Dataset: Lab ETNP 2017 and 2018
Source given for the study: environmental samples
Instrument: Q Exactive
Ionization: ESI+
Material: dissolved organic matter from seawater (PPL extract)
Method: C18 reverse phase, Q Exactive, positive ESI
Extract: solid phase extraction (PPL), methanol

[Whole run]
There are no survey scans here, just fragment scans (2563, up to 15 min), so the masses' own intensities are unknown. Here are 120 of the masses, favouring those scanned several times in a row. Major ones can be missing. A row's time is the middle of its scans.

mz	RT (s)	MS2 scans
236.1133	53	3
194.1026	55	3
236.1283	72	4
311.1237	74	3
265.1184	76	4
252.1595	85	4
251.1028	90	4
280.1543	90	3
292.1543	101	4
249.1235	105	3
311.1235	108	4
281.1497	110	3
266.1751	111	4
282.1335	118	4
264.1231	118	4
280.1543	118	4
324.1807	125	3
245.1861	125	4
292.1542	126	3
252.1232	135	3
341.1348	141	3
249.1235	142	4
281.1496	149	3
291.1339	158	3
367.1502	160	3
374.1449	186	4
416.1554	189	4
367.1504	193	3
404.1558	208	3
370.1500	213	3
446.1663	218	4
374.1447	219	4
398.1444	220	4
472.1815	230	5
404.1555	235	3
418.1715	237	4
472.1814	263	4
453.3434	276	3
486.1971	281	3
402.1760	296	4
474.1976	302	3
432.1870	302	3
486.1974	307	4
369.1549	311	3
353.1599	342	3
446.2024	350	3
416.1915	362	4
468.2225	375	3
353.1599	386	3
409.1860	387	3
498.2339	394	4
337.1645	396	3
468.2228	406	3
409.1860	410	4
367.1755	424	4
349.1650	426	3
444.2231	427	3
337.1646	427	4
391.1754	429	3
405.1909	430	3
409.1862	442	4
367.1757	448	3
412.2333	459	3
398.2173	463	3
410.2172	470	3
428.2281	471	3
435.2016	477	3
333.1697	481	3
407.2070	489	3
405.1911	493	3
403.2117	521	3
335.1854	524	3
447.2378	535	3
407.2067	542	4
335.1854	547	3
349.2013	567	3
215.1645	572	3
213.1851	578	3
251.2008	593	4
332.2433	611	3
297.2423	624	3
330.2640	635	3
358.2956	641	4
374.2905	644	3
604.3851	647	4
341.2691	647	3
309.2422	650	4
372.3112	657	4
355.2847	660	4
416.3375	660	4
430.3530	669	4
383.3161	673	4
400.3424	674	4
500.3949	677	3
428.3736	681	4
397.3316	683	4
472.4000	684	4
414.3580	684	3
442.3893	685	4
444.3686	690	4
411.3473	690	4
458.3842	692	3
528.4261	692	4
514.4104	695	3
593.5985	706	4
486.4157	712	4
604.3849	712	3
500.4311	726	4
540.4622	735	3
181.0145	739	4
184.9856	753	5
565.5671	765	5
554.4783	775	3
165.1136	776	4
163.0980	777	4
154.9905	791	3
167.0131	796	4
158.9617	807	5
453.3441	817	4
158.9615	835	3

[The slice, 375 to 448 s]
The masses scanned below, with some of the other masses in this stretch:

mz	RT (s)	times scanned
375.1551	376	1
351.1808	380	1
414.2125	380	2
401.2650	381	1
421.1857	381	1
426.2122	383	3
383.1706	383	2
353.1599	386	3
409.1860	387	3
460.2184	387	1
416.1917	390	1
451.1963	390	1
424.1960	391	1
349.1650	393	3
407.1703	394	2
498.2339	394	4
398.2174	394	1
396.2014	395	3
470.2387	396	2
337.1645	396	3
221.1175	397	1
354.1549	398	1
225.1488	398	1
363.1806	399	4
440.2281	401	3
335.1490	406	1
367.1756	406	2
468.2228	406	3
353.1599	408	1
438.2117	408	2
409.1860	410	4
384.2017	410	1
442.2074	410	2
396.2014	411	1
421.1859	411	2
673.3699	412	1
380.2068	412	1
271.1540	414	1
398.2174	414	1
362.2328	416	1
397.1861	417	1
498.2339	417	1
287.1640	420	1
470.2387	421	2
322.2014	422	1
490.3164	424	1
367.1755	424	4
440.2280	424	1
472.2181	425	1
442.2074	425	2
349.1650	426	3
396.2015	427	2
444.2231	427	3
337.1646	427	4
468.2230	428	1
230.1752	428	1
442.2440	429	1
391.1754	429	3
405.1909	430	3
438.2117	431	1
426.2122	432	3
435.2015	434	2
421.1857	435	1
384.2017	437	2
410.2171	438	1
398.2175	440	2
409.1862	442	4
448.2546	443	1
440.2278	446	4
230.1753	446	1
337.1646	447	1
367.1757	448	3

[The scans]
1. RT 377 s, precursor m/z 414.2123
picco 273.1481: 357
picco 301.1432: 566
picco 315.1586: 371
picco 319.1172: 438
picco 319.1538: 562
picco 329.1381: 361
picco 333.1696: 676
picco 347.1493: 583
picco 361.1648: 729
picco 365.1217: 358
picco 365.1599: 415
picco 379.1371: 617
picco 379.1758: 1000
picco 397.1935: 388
C20H32NO8+; most likely C20H28O8 as [M+NH4]+. No structure assigned.
Assigned peaks:
  273.1481 = C17H21O3+
  301.1432 = C18H21O4+
  315.1586 = C19H23O4+
  319.1172 = C17H19O6+
  319.1538 = C18H23O5+
  329.1381 = C19H21O5+
  333.1696 = C19H25O5+
  347.1493 = C19H23O6+
  361.1648 = C20H25O6+ (2 H2O + NH3 lost)
  365.1599 = C19H25O7+
  379.1758 = C20H27O7+ (H2O + NH3 lost)

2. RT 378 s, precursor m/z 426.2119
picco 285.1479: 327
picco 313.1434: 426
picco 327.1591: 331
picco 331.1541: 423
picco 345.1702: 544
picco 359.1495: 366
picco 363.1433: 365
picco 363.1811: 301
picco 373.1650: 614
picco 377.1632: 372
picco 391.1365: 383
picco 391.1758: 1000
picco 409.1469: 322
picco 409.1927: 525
C21H32NO8+; most likely C21H28O8 as [M+NH4]+. No structure assigned.
Assigned peaks:
  285.1479 = C18H21O3+
  313.1434 = C19H21O4+
  327.1591 = C20H23O4+
  331.1541 = C19H23O5+
  345.1702 = C20H25O5+
  359.1495 = C20H23O6+
  363.1433 = C19H23O7+
  363.1811 = C20H27O6+ (CH5NO2 lost)
  373.1650 = C21H25O6+ (2 H2O + NH3 lost)
  391.1758 = C21H27O7+ (H2O + NH3 lost)

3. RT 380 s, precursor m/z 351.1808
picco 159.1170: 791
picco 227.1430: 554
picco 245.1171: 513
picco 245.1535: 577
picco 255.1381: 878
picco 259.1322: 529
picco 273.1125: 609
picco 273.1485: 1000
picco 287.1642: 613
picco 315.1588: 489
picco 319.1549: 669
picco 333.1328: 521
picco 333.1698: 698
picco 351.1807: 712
Ion formula C19H27O6+; adduct and structure open.
Assigned peaks:
  159.1170 = C12H15+ (C7H12O6 lost)
  227.1430 = C16H19O+ (C3H8O5 lost)
  245.1171 = C15H17O3+ (C4H10O3 lost)
  245.1535 = C16H21O2+ (C3H6O4 lost)
  255.1381 = C17H19O2+
  259.1322 = C16H19O3+ (C3H8O3 lost)
  273.1125 = C16H17O4+
  273.1485 = C17H21O3+ (C2H6O3 lost)
  287.1642 = C18H23O3+ (CH2O2 + H2O lost)
  315.1588 = C19H23O4+ (2 H2O lost)
  319.1549 = C18H23O5+ (CH4O lost)
  333.1698 = C19H25O5+ (H2O lost)
  351.1807 = C19H27O6+ precursor

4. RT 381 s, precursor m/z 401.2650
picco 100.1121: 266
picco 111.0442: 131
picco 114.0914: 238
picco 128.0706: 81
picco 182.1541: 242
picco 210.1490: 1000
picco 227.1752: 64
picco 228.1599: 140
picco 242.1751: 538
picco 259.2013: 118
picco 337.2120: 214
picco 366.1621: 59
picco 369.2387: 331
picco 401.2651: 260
C20H37N2O6+; most likely C20H36N2O6 as [M+H]+. No structure assigned. Likely class: Fatty Acyls.
Assigned peaks:
  100.1121 = C6H14N+
  111.0442 = C6H7O2+
  114.0914 = C6H12NO+
  128.0706 = C6H10NO2+
  182.1541 = C11H20NO+
  210.1490 = C12H20NO2+ (C8H17NO4 lost)
  227.1752 = C12H23N2O2+ (C8H14O4 lost)
  228.1599 = C12H22NO3+ (C8H15NO3 lost)
  242.1751 = C13H24NO3+ (C7H13NO3 lost)
  259.2013 = C13H27N2O3+ (C7H10O3 lost)
  337.2120 = C18H29N2O4+
  369.2387 = C19H33N2O5+ (CH4O lost)
  401.2651 = C20H37N2O6+ precursor
Possible structures for C20H36N2O6 [M+H]+ (probability):
  COC(=O)CCCCC(=O)NCCCCCCNC(=O)CCCCC(=O)OC: 24%
  O=C(O)CCCCCC(=O)NCCCCCCNC(=O)CCCCCC(=O)O: 3%
  none of these: 73%

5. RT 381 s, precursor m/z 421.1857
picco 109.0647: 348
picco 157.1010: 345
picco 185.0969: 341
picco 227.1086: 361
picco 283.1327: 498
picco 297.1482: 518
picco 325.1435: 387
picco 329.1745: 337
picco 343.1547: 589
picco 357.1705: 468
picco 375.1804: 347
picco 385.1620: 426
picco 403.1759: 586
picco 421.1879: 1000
Ion formula C22H29O8+; adduct and structure open.
Assigned peaks:
  109.0647 = C7H9O+
  157.1010 = C12H13+
  185.0969 = C13H13O+
  283.1327 = C18H19O3+ (C4H10O5 lost)
  297.1482 = C19H21O3+ (C3H8O5 lost)
  325.1435 = C20H21O4+
  329.1745 = C20H25O4+ (C2H4O4 lost)
  343.1547 = C20H23O5+ (C2H6O3 lost)
  357.1705 = C21H25O5+ (CH2O2 + H2O lost)
  375.1804 = C21H27O6+ (CH2O2 lost)
  403.1759 = C22H27O7+ (H2O lost)
  421.1879 = C22H29O8+ precursor

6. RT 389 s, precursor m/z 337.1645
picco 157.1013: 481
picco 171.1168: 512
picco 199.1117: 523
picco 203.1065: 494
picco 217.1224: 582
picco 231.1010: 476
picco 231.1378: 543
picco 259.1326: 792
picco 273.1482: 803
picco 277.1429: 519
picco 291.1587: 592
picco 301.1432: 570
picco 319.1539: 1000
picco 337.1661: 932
Ion formula C18H25O6+; adduct and structure open.
Assigned peaks:
  157.1013 = C12H13+ (C6H12O6 lost)
  171.1168 = C13H15+ (C5H10O6 lost)
  199.1117 = C14H15O+ (C4H10O5 lost)
  203.1065 = C13H15O2+ (C5H10O4 lost)
  217.1224 = C14H17O2+ (C4H8O4 lost)
  231.1010 = C14H15O3+ (C4H10O3 lost)
  231.1378 = C15H19O2+ (C3H6O4 lost)
  259.1326 = C16H19O3+ (C2H6O3 lost)
  273.1482 = C17H21O3+ (CH2O2 + H2O lost)
  277.1429 = C16H21O4+ (C2H4O2 lost)
  291.1587 = C17H23O4+ (CH2O2 lost)
  301.1432 = C18H21O4+ (2 H2O lost)
  319.1539 = C18H23O5+ (H2O lost)
  337.1661 = C18H25O6+ precursor

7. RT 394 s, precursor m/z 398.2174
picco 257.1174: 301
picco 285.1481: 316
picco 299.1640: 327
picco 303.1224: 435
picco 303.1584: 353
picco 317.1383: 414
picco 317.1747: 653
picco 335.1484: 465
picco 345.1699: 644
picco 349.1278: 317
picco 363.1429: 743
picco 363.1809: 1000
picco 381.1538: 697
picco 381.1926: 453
C20H32NO7+; most likely C20H28O7 as [M+NH4]+. No structure assigned.
Assigned peaks:
  285.1481 = C18H21O3+
  299.1640 = C19H23O3+
  303.1224 = C17H19O5+
  303.1584 = C18H23O4+
  317.1383 = C18H21O5+
  317.1747 = C19H25O4+
  335.1484 = C18H23O6+
  345.1699 = C20H25O5+ (2 H2O + NH3 lost)
  363.1809 = C20H27O6+ (H2O + NH3 lost)
  381.1926 = C20H29O7+ (NH3 lost)

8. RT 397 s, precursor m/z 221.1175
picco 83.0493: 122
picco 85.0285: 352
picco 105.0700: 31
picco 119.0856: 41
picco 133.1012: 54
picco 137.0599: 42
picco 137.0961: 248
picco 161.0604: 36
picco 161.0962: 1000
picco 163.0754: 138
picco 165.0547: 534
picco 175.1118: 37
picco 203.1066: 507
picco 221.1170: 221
Ion formula C13H17O3+; adduct and structure open.
Assigned peaks:
  83.0493 = C5H7O+ (C8H10O2 lost)
  85.0285 = C4H5O2+ (C9H12O lost)
  119.0856 = C9H11+ (C4H6O3 lost)
  133.1012 = C10H13+ (C3H4O3 lost)
  137.0599 = C8H9O2+ (C5H8O lost)
  137.0961 = C9H13O+ (C4H4O2 lost)
  161.0962 = C11H13O+ (C2H4O2 lost)
  163.0754 = C10H11O2+ (C3H6O lost)
  165.0547 = C9H9O3+ (C4H8 lost)
  203.1066 = C13H15O2+ (H2O lost)
  221.1170 = C13H17O3+ precursor

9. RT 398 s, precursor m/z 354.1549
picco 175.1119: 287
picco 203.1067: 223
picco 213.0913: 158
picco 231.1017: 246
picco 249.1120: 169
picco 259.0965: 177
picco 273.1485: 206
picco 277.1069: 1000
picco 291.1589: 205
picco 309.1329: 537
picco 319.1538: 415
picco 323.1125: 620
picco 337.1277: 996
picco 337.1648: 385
Ion formula C17H24NO7+; adduct and structure open.
Assigned peaks:
  175.1119 = C12H15O+ (C5H9NO6 lost)
  203.1067 = C13H15O2+ (C4H9NO5 lost)
  213.0913 = C14H13O2+
  231.1017 = C14H15O3+ (C3H9NO4 lost)
  249.1120 = C14H17O4+ (C3H7NO3 lost)
  259.0965 = C15H15O4+
  277.1069 = C15H17O5+ (C2H7NO2 lost)
  309.1329 = C16H21O6+ (CH3NO lost)
  323.1125 = C16H19O7+ (CH5N lost)
  337.1277 = C17H21O7+ (NH3 lost)

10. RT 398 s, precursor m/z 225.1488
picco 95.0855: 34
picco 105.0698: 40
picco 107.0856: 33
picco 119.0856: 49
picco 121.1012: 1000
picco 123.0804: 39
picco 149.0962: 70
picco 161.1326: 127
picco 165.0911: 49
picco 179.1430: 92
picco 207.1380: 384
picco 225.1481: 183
C13H21O3+; most likely C13H20O3 as [M+H]+. No structure assigned.
Assigned peaks:
  105.0698 = C8H9+ (C5H12O3 lost)
  119.0856 = C9H11+ (C4H10O3 lost)
  121.1012 = C9H13+ (C4H8O3 lost)
  149.0962 = C10H13O+ (C3H8O2 lost)
  161.1326 = C12H17+ (CH2O2 + H2O lost)
  165.0911 = C10H13O2+ (C3H8O lost)
  179.1430 = C12H19O+ (CH2O2 lost)
  207.1380 = C13H19O2+ (H2O lost)
  225.1481 = C13H21O3+ precursor

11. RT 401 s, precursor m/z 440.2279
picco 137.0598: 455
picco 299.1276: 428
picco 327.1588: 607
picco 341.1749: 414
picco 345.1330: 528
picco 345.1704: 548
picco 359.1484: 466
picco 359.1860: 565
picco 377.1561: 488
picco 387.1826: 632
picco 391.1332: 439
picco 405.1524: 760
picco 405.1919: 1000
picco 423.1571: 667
C22H34NO8+; most likely C22H30O8 as [M+NH4]+. No structure assigned.
Assigned peaks:
  137.0598 = C8H9O2+
  327.1588 = C20H23O4+
  341.1749 = C21H25O4+
  345.1330 = C19H21O6+
  345.1704 = C20H25O5+
  359.1484 = C20H23O6+
  359.1860 = C21H27O5+
  405.1919 = C22H29O7+ (H2O + NH3 lost)

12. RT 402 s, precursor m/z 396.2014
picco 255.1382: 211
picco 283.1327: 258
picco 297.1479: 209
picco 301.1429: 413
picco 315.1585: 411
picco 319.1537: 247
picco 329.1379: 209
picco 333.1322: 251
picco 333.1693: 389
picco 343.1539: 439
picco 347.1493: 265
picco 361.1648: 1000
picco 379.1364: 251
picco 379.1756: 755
C20H30NO7+; most likely C20H26O7 as [M+NH4]+. No structure assigned.
Assigned peaks:
  255.1382 = C17H19O2+
  283.1327 = C18H19O3+
  297.1479 = C19H21O3+
  301.1429 = C18H21O4+
  315.1585 = C19H23O4+
  319.1537 = C18H23O5+ (C2H7NO2 lost)
  329.1379 = C19H21O5+
  333.1322 = C18H21O6+
  333.1693 = C19H25O5+ (CH5NO2 lost)
  343.1539 = C20H23O5+ (2 H2O + NH3 lost)
  347.1493 = C19H23O6+
  361.1648 = C20H25O6+ (H2O + NH3 lost)
  379.1756 = C20H27O7+ (NH3 lost)

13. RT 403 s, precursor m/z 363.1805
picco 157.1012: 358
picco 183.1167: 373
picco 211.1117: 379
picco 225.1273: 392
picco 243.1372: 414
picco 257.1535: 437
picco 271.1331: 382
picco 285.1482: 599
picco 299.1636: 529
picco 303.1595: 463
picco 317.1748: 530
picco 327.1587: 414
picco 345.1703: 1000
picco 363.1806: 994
Ion formula C20H27O6+; adduct and structure open.
Assigned peaks:
  157.1012 = C12H13+
  183.1167 = C14H15+ (C6H12O6 lost)
  211.1117 = C15H15O+ (C5H12O5 lost)
  225.1273 = C16H17O+ (C4H10O5 lost)
  243.1372 = C16H19O2+ (C4H8O4 lost)
  257.1535 = C17H21O2+ (C3H6O4 lost)
  271.1331 = C17H19O3+ (C3H8O3 lost)
  285.1482 = C18H21O3+ (C2H6O3 lost)
  299.1636 = C19H23O3+ (CH2O2 + H2O lost)
  303.1595 = C18H23O4+ (C2H4O2 lost)
  317.1748 = C19H25O4+ (CH2O2 lost)
  327.1587 = C20H23O4+ (2 H2O lost)
  345.1703 = C20H25O5+ (H2O lost)
  363.1806 = C20H27O6+ precursor

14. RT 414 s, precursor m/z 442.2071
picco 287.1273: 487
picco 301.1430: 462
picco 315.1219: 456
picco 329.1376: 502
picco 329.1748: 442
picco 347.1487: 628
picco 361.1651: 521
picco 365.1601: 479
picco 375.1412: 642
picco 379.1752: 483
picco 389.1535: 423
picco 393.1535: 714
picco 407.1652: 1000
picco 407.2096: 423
Ion formula C21H32NO9+; adduct and structure open.
Assigned peaks:
  301.1430 = C18H21O4+
  315.1219 = C18H19O5+
  329.1376 = C19H21O5+
  329.1748 = C20H25O4+
  347.1487 = C19H23O6+
  361.1651 = C20H25O6+
  365.1601 = C19H25O7+ (C2H7NO2 lost)
  379.1752 = C20H27O7+ (CH5NO2 lost)
  393.1535 = C20H25O8+

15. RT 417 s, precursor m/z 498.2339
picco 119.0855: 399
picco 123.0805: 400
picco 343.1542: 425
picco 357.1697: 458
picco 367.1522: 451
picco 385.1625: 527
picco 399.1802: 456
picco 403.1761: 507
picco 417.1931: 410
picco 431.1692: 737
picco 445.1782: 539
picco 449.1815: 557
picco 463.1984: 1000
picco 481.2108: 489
C24H36NO10+; most likely C24H32O10 as [M+NH4]+. No structure assigned.
Assigned peaks:
  119.0855 = C9H11+
  123.0805 = C8H11O+
  357.1697 = C21H25O5+
  399.1802 = C23H27O6+
  403.1761 = C22H27O7+
  431.1692 = C23H27O8+
  449.1815 = C23H29O9+
  463.1984 = C24H31O9+ (H2O + NH3 lost)

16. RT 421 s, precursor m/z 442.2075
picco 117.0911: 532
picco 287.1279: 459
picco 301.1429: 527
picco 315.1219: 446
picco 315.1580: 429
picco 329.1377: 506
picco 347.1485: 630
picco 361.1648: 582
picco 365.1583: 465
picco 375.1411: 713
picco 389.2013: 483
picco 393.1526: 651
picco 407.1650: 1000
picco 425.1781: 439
Ion formula C21H32NO9+; adduct and structure open.
Assigned peaks:
  117.0911 = C6H13O2+
  301.1429 = C18H21O4+
  315.1219 = C18H19O5+
  315.1580 = C19H23O4+
  329.1377 = C19H21O5+
  347.1485 = C19H23O6+
  361.1648 = C20H25O6+
  365.1583 = C19H25O7+ (C2H7NO2 lost)

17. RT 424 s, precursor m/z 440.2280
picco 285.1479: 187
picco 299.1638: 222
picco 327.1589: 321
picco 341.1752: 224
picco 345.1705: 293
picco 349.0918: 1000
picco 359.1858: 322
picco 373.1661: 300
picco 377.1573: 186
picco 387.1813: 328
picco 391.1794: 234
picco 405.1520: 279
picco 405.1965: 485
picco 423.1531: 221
C22H34NO8+; most likely C22H30O8 as [M+NH4]+. No structure assigned.
Assigned peaks:
  299.1638 = C19H23O3+
  327.1589 = C20H23O4+
  341.1752 = C21H25O4+
  345.1705 = C20H25O5+
  359.1858 = C21H27O5+
  373.1661 = C21H25O6+
  387.1813 = C22H27O6+ (2 H2O + NH3 lost)

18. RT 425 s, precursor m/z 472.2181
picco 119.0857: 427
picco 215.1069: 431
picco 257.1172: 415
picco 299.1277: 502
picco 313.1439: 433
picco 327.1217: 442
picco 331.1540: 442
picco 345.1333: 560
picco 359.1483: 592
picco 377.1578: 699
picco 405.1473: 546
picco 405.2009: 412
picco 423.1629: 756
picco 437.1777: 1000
Ion formula C22H34NO10+; adduct and structure open.
Assigned peaks:
  119.0857 = C9H11+
  215.1069 = C14H15O2+
  257.1172 = C16H17O3+
  313.1439 = C19H21O4+
  327.1217 = C19H19O5+
  331.1540 = C19H23O5+
  345.1333 = C19H21O6+
  359.1483 = C20H23O6+
  405.2009 = C18H31NO9+•

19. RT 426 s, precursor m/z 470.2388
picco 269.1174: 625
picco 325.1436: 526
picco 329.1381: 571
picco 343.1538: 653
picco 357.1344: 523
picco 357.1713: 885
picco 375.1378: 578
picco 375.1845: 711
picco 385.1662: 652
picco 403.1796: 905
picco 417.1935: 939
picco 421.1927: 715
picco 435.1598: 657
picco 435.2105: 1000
C23H36NO9+; most likely C23H32O9 as [M+NH4]+. No structure assigned.

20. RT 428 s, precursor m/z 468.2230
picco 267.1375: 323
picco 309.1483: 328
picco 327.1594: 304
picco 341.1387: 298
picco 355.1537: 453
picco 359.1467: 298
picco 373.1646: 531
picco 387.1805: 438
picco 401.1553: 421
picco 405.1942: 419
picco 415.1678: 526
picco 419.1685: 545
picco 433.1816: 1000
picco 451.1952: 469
C23H34NO9+; most likely C23H30O9 as [M+NH4]+. No structure assigned.
Assigned peaks:
  309.1483 = C20H21O3+
  327.1594 = C20H23O4+
  341.1387 = C20H21O5+
  355.1537 = C21H23O5+
  373.1646 = C21H25O6+
  387.1805 = C22H27O6+
  419.1685 = C22H27O8+
  451.1952 = C23H31O9+ (NH3 lost)

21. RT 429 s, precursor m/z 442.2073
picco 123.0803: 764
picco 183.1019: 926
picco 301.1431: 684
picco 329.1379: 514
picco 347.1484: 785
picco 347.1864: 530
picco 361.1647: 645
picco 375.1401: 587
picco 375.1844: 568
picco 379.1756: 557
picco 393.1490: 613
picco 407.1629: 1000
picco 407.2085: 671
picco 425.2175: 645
C21H32NO9+; most likely C21H28O9 as [M+NH4]+. No structure assigned.
Assigned peaks:
  123.0803 = C8H11O+
  183.1019 = C10H15O3+
  301.1431 = C18H21O4+
  329.1379 = C19H21O5+
  347.1484 = C19H23O6+
  347.1864 = C20H27O5+ (CH5NO4 lost)
  361.1647 = C20H25O6+
  379.1756 = C20H27O7+ (CH5NO2 lost)

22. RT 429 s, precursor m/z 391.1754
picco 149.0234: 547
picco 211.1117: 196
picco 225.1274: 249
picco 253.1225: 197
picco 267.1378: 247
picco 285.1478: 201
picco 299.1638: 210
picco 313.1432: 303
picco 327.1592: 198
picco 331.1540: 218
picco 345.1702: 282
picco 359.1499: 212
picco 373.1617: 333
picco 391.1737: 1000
C21H27O7+; most likely C21H26O7 as [M+H]+. No structure assigned.
Assigned peaks:
  149.0234 = C8H5O3+
  211.1117 = C15H15O+ (C6H12O6 lost)
  225.1274 = C16H17O+ (C5H10O6 lost)
  253.1225 = C17H17O2+ (C4H10O5 lost)
  267.1378 = C18H19O2+ (C3H8O5 lost)
  285.1478 = C18H21O3+ (C3H6O4 lost)
  299.1638 = C19H23O3+ (C2H4O4 lost)
  313.1432 = C19H21O4+ (C2H6O3 lost)
  327.1592 = C20H23O4+ (CH2O2 + H2O lost)
  331.1540 = C19H23O5+ (C2H4O2 lost)
  345.1702 = C20H25O5+ (CH2O2 lost)
  359.1499 = C20H23O6+ (CH4O lost)
  391.1737 = C21H27O7+ precursor

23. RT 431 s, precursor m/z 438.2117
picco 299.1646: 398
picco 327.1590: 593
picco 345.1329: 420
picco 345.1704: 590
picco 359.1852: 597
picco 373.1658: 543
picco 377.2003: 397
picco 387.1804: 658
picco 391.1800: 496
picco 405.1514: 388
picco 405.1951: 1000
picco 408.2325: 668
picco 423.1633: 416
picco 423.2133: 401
Tentative composition C22H32NO8+.
Assigned peaks:
  299.1646 = C19H23O3+ (C3H9NO5 lost)
  327.1590 = C20H23O4+
  345.1329 = C19H21O6+
  345.1704 = C20H25O5+ (C2H7NO3 lost)
  359.1852 = C21H27O5+ (CH5NO3 lost)
  373.1658 = C21H25O6+

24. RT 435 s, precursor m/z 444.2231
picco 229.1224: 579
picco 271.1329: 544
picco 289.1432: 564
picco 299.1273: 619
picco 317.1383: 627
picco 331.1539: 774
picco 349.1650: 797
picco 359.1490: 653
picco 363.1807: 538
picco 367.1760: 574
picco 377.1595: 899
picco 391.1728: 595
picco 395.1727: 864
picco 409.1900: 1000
C21H34NO9+; most likely C21H30O9 as [M+NH4]+. No structure assigned.
Assigned peaks:
  229.1224 = C15H17O2+
  299.1273 = C18H19O4+
  317.1383 = C18H21O5+
  331.1539 = C19H23O5+
  349.1650 = C19H25O6+
  359.1490 = C20H23O6+
  363.1807 = C20H27O6+
  367.1760 = C19H27O7+ (C2H7NO2 lost)
  377.1595 = C20H25O7+

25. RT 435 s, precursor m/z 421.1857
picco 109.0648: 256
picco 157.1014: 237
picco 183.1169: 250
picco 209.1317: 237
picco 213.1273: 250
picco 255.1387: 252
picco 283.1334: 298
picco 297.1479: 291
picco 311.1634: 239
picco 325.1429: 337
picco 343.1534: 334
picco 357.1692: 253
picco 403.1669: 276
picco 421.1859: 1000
C22H29O8+; most likely C22H28O8 as [M+H]+. No structure assigned.
Assigned peaks:
  109.0648 = C7H9O+
  157.1014 = C12H13+
  183.1169 = C14H15+
  209.1317 = C16H17+
  213.1273 = C15H17O+
  255.1387 = C17H19O2+ (C5H10O6 lost)
  283.1334 = C18H19O3+ (C4H10O5 lost)
  297.1479 = C19H21O3+ (C3H8O5 lost)
  311.1634 = C20H23O3+ (C2H6O5 lost)
  325.1429 = C20H21O4+
  343.1534 = C20H23O5+ (C2H6O3 lost)
  357.1692 = C21H25O5+ (CH2O2 + H2O lost)
  421.1859 = C22H29O8+ precursor

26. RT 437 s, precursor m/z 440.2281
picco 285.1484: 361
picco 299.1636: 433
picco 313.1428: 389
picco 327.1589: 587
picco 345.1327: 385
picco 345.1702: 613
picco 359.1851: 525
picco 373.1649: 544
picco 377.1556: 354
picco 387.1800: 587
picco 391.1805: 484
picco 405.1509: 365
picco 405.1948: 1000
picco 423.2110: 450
C22H34NO8+; most likely C22H30O8 as [M+NH4]+. No structure assigned.
Assigned peaks:
  299.1636 = C19H23O3+
  313.1428 = C19H21O4+
  327.1589 = C20H23O4+
  345.1327 = C19H21O6+
  345.1702 = C20H25O5+
  359.1851 = C21H27O5+
  373.1649 = C21H25O6+
  387.1800 = C22H27O6+ (2 H2O + NH3 lost)

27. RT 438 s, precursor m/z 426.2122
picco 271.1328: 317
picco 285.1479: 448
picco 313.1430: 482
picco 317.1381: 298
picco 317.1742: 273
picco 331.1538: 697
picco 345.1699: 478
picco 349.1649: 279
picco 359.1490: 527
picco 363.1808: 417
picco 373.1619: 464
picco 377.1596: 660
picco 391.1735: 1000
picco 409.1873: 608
C21H32NO8+; most likely C21H28O8 as [M+NH4]+. No structure assigned.
Assigned peaks:
  285.1479 = C18H21O3+
  313.1430 = C19H21O4+
  317.1381 = C18H21O5+
  317.1742 = C19H25O4+ (C2H7NO4 lost)
  331.1538 = C19H23O5+
  345.1699 = C20H25O5+
  349.1649 = C19H25O6+ (C2H7NO2 lost)
  359.1490 = C20H23O6+
  363.1808 = C20H27O6+ (CH5NO2 lost)
  377.1596 = C20H25O7+
  409.1873 = C21H29O8+ (NH3 lost)

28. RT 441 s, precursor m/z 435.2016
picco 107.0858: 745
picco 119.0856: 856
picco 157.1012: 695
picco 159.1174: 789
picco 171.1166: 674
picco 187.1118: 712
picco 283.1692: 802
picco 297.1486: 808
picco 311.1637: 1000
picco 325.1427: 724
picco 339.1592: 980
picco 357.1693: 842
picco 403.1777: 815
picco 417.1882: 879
C23H31O8+; most likely C23H30O8 as [M+H]+. No structure assigned.
Assigned peaks:
  107.0858 = C8H11+
  119.0856 = C9H11+
  157.1012 = C12H13+
  159.1174 = C12H15+
  171.1166 = C13H15+
  187.1118 = C13H15O+
  283.1692 = C19H23O2+ (C4H8O6 lost)
  297.1486 = C19H21O3+ (C4H10O5 lost)
  311.1637 = C20H23O3+ (C3H8O5 lost)
  325.1427 = C20H21O4+
  339.1592 = C21H23O4+
  357.1693 = C21H25O5+ (C2H6O3 lost)

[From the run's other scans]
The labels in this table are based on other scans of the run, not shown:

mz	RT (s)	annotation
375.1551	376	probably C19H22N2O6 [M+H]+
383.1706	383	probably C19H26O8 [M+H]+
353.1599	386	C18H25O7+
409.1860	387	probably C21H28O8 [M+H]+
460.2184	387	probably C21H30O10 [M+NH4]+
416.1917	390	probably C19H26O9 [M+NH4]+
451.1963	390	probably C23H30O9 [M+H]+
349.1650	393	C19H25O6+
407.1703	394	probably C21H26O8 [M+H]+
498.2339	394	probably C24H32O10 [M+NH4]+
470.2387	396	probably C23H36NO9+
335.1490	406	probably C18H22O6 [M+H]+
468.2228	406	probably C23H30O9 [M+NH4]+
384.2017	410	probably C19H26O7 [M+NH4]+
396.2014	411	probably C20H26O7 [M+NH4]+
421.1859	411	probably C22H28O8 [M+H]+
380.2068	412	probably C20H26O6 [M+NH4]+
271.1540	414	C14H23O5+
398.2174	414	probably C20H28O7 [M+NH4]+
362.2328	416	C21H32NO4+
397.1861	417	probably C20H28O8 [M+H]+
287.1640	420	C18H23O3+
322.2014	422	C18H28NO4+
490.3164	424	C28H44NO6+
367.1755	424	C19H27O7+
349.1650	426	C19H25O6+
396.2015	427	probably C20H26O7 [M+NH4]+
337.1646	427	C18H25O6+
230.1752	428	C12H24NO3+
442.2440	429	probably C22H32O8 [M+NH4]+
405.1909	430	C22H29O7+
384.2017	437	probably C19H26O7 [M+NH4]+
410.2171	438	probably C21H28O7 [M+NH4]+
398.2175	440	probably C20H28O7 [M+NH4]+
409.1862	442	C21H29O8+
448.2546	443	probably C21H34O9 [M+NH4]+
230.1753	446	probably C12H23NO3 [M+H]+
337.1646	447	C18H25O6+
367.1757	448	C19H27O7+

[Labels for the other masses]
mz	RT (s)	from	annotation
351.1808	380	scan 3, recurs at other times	C19H27O6+ (perhaps background, or a peak's tail)
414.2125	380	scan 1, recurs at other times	probably C20H28O8 [M+NH4]+ (perhaps background, or a peak's tail)
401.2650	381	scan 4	probably C20H36N2O6 [M+H]+
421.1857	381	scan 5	C22H29O8+
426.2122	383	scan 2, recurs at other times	probably C21H28O8 [M+NH4]+ (perhaps background, or a peak's tail)
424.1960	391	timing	probably [M+NH4]+ of the molecule that gives 407.1703 (C21H26O8)
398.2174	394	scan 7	probably C20H28O7 [M+NH4]+
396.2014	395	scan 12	probably C20H26O7 [M+NH4]+
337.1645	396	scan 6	C18H25O6+
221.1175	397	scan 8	C13H17O3+
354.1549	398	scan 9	C17H24NO7+
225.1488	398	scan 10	probably C13H20O3 [M+H]+
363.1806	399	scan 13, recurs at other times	C20H27O6+ (perhaps background, or a peak's tail)
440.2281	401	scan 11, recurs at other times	probably C22H30O8 [M+NH4]+ (perhaps background, or a peak's tail)
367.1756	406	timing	probably [M+H]+ of the molecule that gives 384.2017 (C19H26O7)
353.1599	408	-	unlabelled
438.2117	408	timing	probably [M+NH4]+ of the molecule that gives 421.1859 (C22H28O8)
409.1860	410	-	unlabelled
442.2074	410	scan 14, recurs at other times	C21H32NO9+ (perhaps background, or a peak's tail)
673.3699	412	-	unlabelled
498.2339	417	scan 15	probably C24H32O10 [M+NH4]+
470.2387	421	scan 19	probably C23H32O9 [M+NH4]+
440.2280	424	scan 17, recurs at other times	probably C22H30O8 [M+NH4]+ (perhaps background, or a peak's tail)
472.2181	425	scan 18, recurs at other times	C22H34NO10+ (perhaps background, or a peak's tail)
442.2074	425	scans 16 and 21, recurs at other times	probably C21H28O9 [M+NH4]+ (perhaps background, or a peak's tail)
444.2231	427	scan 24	probably C21H30O9 [M+NH4]+
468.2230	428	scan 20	probably C23H30O9 [M+NH4]+
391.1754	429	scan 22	probably C21H26O7 [M+H]+
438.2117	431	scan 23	tentatively C22H32NO8+
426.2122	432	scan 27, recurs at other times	probably C21H28O8 [M+NH4]+ (perhaps background, or a peak's tail)
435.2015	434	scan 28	probably C23H30O8 [M+H]+
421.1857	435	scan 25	probably C22H28O8 [M+H]+
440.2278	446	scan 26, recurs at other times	probably C22H30O8 [M+NH4]+ (perhaps background, or a peak's tail)

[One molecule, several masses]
- At 394 s, 2 masses probably come from one molecule, C21H26O8: 407.1703 [M+H]+ and 424.1960 [M+NH4]+.
- At 410 s, 2 masses probably come from one molecule, C19H26O7: 384.2017 [M+NH4]+ and 367.1756 [M+H]+.
- At 411 s, 2 masses probably come from one molecule, C22H28O8: 421.1859 [M+H]+ and 438.2117 [M+NH4]+.